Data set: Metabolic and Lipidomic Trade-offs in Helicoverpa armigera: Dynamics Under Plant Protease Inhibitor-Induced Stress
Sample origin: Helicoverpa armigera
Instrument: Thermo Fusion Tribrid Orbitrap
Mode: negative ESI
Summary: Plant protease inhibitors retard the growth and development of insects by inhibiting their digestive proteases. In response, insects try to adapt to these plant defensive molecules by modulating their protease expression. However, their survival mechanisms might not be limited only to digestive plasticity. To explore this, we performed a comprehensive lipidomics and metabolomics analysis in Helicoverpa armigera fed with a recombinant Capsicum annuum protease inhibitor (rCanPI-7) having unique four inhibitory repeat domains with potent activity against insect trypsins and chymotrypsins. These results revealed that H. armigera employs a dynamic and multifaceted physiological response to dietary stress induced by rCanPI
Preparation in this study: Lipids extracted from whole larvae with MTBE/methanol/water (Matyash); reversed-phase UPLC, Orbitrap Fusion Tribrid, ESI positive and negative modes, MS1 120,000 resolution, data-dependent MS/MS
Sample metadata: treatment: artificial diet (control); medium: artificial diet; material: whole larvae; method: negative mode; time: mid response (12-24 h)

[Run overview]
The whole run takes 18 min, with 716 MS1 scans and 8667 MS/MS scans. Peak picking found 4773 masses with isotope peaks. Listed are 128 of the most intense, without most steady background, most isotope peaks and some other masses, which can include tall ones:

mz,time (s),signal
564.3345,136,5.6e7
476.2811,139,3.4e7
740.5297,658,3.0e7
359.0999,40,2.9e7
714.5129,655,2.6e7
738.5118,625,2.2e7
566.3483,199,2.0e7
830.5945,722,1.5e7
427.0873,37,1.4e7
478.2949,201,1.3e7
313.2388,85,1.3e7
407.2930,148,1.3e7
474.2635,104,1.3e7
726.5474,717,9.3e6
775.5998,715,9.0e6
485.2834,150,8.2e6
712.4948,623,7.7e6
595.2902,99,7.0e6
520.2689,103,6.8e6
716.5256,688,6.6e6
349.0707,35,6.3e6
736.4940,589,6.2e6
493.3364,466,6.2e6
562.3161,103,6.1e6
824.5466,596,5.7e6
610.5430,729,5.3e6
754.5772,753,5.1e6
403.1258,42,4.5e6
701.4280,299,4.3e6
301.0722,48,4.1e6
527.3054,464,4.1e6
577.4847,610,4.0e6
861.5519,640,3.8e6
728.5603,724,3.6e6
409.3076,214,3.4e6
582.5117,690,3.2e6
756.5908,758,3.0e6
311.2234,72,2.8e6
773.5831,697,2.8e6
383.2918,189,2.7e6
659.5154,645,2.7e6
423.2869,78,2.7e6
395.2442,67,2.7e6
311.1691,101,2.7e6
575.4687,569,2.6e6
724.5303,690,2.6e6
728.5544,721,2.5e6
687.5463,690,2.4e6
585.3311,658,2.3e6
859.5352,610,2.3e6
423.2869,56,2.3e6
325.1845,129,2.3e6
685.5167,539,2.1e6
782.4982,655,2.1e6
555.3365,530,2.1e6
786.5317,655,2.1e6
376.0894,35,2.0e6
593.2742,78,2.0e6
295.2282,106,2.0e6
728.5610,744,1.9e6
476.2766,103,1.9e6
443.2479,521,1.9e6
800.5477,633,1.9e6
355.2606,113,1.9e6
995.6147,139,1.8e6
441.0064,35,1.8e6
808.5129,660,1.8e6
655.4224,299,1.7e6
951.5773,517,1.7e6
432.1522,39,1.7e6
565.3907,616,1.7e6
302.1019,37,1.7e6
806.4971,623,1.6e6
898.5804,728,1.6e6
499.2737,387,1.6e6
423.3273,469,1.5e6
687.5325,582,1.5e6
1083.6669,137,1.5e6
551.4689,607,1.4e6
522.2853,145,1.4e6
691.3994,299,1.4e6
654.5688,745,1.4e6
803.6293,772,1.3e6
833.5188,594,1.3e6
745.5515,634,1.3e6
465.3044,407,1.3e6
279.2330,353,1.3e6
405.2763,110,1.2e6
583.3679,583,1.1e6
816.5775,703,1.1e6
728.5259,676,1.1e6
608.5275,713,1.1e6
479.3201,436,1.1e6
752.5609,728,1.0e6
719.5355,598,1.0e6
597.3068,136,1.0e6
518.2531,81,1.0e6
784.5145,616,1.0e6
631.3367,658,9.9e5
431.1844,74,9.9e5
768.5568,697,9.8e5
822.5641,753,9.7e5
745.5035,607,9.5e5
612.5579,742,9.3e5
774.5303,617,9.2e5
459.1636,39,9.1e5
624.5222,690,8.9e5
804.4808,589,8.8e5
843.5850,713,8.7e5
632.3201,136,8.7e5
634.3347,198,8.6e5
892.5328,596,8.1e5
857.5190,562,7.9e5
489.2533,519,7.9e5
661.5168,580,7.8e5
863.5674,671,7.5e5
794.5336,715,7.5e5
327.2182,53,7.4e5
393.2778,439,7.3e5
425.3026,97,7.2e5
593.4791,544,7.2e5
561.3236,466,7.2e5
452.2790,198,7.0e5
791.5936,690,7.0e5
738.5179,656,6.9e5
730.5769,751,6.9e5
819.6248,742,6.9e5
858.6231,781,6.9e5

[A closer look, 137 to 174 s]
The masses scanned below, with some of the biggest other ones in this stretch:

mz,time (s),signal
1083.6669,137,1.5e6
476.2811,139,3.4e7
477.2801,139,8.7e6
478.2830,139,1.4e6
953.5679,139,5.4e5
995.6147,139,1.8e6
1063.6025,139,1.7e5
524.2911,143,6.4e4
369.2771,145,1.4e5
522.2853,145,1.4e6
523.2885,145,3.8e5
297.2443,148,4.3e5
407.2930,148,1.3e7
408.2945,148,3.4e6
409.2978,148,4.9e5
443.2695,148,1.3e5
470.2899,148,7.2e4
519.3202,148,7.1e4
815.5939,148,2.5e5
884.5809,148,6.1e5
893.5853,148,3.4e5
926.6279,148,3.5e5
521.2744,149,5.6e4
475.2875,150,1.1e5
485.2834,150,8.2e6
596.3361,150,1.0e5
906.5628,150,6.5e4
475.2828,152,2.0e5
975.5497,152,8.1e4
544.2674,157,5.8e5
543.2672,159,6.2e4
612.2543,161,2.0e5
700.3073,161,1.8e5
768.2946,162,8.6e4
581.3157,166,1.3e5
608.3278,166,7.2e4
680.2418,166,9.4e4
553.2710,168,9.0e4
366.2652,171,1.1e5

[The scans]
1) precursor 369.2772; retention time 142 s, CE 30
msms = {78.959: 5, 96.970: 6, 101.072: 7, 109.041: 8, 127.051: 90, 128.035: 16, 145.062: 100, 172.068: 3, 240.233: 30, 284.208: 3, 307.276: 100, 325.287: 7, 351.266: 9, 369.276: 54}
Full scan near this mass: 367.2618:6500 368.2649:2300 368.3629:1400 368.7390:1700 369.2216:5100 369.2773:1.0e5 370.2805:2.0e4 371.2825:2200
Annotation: C20H37N2O4-; most likely C20H38N2O4 as [M-H]-. No structure assigned. Likely class: Carboxylic acids and derivatives.
Annotated peaks:
  369.276: precursor
  351.266: C20H35N2O3- (H2O lost)
  325.287: C19H37N2O2- (CO2 lost)
  307.276: C19H35N2O- (CH2O3 lost)
  240.233: C15H30NO- (C5H7NO3 lost)
  145.062: C5H9N2O3-
  128.035: C5H6NO3-
  127.051: C5H7N2O2-
  109.041: C5H5N2O-
  101.072: C4H9N2O-
Possible structures for C20H38N2O4 [M-H]- (probability):
  0.17 5-amino-5-oxo-2-(pentadecanoylamino)pentanoic acid, CCCCCCCCCCCCCCC(=O)NC(CCC(N)=O)C(=O)O (in silico)
  0.83 none of these

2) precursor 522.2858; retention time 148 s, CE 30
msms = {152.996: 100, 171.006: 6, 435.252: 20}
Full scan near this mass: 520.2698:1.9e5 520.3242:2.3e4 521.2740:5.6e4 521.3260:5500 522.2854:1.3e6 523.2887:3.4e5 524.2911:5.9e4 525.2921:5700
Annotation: Ion formula C24H45NO9P-; adduct and structure open. Likely class: Glycerophospholipids.
Annotated peaks:
  435.252: C21H40O7P- (C3H5NO2 lost)
  171.006: C3H8O6P-
  152.996: C3H6O5P-

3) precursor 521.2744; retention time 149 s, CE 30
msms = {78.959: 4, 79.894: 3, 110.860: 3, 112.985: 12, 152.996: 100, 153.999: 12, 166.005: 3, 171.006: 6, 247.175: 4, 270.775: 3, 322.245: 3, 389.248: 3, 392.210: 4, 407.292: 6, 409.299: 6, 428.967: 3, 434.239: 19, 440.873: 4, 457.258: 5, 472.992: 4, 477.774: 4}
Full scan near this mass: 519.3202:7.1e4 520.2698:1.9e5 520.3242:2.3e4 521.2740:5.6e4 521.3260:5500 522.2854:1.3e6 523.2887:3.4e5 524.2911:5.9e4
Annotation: Likely the lipid LPS 18:2 (C24H44NO9P, [M-H]-). What was isolated is the M+1 isotope of that ion.

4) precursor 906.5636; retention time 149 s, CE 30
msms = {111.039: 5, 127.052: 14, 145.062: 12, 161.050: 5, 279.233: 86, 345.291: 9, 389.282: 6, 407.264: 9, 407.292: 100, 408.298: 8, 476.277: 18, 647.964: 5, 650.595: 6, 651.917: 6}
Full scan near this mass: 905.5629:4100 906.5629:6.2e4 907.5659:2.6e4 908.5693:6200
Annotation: Unknown.

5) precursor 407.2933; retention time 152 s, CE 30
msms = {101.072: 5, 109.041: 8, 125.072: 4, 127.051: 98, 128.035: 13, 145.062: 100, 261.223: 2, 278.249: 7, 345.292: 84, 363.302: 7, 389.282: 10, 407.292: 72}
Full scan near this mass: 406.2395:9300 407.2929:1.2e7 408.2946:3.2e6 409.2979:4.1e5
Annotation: Ion formula C23H39N2O4-; adduct and structure open. Likely class: Carboxylic acids and derivatives.
Annotated peaks:
  407.292: precursor
  389.282: C23H37N2O3- (H2O lost)
  363.302: C22H39N2O2- (CO2 lost)
  345.292: C22H37N2O- (CH2O3 lost)
  278.249: C18H32NO- (C5H7NO3 lost)
  145.062: C5H9N2O3-
  128.035: C5H6NO3-
  127.051: C5H7N2O2-
  109.041: C5H5N2O-
  101.072: C4H9N2O-

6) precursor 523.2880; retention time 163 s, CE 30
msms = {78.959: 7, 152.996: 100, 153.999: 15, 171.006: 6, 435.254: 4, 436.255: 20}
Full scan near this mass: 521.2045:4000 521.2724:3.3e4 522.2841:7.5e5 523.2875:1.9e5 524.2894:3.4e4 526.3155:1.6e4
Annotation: Ion formula C24H45NO9P-; adduct and structure open. Likely class: Glycerophospholipids. What was isolated is the M+1 isotope of that ion.

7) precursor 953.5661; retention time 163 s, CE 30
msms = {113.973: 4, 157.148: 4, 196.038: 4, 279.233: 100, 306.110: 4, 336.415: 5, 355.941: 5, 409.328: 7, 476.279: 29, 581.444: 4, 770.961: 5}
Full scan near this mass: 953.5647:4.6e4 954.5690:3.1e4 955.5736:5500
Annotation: Ion formula probably C46H87N2O14P2-. Likely class: Glycerophospholipids.
Annotated peaks:
  409.328: C20H45N2O6-
  355.941: C4H8NO14P2-
  279.233: C18H31O2-
  196.038: C5H11NO5P-

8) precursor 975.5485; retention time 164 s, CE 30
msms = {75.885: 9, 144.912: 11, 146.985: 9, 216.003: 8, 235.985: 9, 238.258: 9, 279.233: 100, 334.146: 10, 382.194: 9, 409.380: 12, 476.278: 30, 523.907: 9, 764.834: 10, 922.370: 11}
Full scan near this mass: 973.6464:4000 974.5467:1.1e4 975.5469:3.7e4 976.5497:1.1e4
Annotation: Ion formula probably C46H86N2NaO14P2-. Another ion of the same compound would help confirm this.
Annotated peaks:
  279.233: C18H31O2-
  146.985: C4H4O4P-

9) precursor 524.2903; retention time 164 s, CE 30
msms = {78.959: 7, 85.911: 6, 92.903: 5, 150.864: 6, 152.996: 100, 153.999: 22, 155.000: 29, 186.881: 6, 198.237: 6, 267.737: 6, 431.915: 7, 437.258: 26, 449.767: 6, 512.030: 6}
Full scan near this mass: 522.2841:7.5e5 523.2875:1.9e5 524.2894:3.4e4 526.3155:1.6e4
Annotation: Ion formula C24H45NO9P-; adduct and structure open. Likely class: Glycerophospholipids. What was isolated is the M+2 isotope of that ion.

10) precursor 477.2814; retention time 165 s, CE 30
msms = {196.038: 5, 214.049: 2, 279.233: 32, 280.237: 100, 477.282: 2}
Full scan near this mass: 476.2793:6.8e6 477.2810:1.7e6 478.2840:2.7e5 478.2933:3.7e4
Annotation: Ion formula C23H43NO7P-; adduct and structure open. What was isolated is the M+1 isotope of that ion.

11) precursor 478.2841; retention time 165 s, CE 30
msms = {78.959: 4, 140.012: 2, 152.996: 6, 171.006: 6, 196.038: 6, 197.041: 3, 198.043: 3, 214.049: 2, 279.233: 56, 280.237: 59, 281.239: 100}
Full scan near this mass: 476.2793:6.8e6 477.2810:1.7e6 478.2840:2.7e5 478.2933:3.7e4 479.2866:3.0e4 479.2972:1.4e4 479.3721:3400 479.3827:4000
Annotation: A weak lead: LPE 18:2, C23H44NO7P, [M-H]-. What was isolated is the M+2 isotope of that ion.

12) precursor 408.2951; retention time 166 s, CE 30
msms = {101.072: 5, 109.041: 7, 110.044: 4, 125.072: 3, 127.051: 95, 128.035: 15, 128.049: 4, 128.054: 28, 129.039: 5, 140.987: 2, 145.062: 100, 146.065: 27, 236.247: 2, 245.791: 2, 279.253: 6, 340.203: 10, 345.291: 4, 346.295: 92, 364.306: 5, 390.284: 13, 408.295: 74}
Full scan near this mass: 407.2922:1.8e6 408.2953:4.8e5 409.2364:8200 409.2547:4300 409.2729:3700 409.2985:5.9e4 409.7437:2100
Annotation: Likely the lipid FA 18:2 amide of glutamine (C23H40N2O4, [M-H]-). What was isolated is the M+1 isotope of that ion.

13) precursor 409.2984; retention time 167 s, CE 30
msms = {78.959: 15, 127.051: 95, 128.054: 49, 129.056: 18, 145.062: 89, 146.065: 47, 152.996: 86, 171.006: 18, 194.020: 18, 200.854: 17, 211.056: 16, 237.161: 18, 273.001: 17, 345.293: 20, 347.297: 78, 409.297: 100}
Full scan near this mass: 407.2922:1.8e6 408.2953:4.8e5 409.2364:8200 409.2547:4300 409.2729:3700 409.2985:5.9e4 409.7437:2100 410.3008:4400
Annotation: Ion formula probably C23H39N2O4-. What was isolated is the M+2 isotope of that ion.

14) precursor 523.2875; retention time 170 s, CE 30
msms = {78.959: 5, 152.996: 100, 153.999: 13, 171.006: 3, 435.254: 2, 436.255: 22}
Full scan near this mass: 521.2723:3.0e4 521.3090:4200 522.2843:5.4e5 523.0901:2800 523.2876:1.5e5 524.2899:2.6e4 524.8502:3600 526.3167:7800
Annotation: Ion formula C24H45NO9P-; adduct and structure open. Likely class: Glycerophospholipids. What was isolated is the M+1 isotope of that ion.

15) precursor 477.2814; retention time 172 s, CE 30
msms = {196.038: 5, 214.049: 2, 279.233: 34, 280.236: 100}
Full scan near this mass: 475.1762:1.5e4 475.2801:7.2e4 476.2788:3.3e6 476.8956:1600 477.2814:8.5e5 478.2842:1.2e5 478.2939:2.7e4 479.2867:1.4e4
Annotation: Ion formula C23H43NO7P-; adduct and structure open. What was isolated is the M+1 isotope of that ion.

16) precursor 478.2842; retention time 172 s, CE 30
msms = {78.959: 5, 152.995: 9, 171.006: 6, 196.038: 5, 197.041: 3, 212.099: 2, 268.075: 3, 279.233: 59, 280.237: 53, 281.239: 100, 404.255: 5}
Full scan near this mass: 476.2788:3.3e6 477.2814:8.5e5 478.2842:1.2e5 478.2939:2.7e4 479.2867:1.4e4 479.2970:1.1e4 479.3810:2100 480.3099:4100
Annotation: Likely the lipid LPE 18:2 (C23H44NO7P, [M-H]-). What was isolated is the M+2 isotope of that ion.

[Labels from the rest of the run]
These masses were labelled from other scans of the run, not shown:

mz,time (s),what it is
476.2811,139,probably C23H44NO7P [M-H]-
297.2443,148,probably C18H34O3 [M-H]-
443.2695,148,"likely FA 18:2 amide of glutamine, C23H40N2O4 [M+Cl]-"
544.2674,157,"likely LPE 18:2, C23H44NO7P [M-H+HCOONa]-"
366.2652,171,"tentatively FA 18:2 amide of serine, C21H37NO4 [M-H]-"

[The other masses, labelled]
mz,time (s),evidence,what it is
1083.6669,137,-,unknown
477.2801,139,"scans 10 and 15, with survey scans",probably an isotope peak of 476.2811
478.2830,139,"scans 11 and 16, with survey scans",probably an isotope peak of 476.2811
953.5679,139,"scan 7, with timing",probably [2M-H]- of the molecule that gives 476.2811 (C23H44NO7P)
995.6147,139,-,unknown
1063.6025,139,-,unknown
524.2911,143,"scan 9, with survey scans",probably an isotope peak of 522.2853
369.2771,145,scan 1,probably C20H38N2O4 [M-H]-
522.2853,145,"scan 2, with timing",probably [M+HCOO]- of the molecule that gives 476.2811 (C23H44NO7P)
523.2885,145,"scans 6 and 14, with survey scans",probably an isotope peak of 522.2853
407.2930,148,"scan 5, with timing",probably [M-H]- of the molecule that gives 443.2695 (likely FA 18:2 amide of glutamine)
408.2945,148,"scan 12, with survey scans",probably an isotope peak of 407.2930
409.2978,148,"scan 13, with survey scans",probably an isotope peak of 407.2930
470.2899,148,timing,probably [M+NO3]- of the molecule that gives 443.2695 (likely FA 18:2 amide of glutamine)
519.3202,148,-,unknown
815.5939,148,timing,probably [2M-H]- of the molecule that gives 443.2695 (likely FA 18:2 amide of glutamine)
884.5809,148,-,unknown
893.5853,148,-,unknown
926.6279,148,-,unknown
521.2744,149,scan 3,perhaps an isotope peak of C24H43NO9P-
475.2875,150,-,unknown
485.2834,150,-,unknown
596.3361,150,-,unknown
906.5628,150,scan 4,unknown
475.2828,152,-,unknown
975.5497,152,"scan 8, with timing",probably [2M+Na-2H]- of the molecule that gives 544.2674 (likely LPE 18:2)
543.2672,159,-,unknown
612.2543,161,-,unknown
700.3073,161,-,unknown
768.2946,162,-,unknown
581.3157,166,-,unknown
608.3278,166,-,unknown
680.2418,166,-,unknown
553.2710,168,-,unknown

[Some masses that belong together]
- At 139 s, 3 masses probably come from one molecule, C23H44NO7P: 476.2811 [M-H]-, 522.2853 [M+HCOO]- and 953.5679 [2M-H]-.
- At 148 s, 4 masses probably come from one molecule, likely FA 18:2 amide of glutamine (C23H40N2O4): 443.2695 [M+Cl]-, 407.2930 [M-H]-, 470.2899 [M+NO3]- and 815.5939 [2M-H]-.
- At 157 s, 2 masses probably come from one molecule, likely LPE 18:2 (C23H44NO7P): 544.2674 [M-H+HCOONa]- and 975.5497 [2M+Na-2H]-.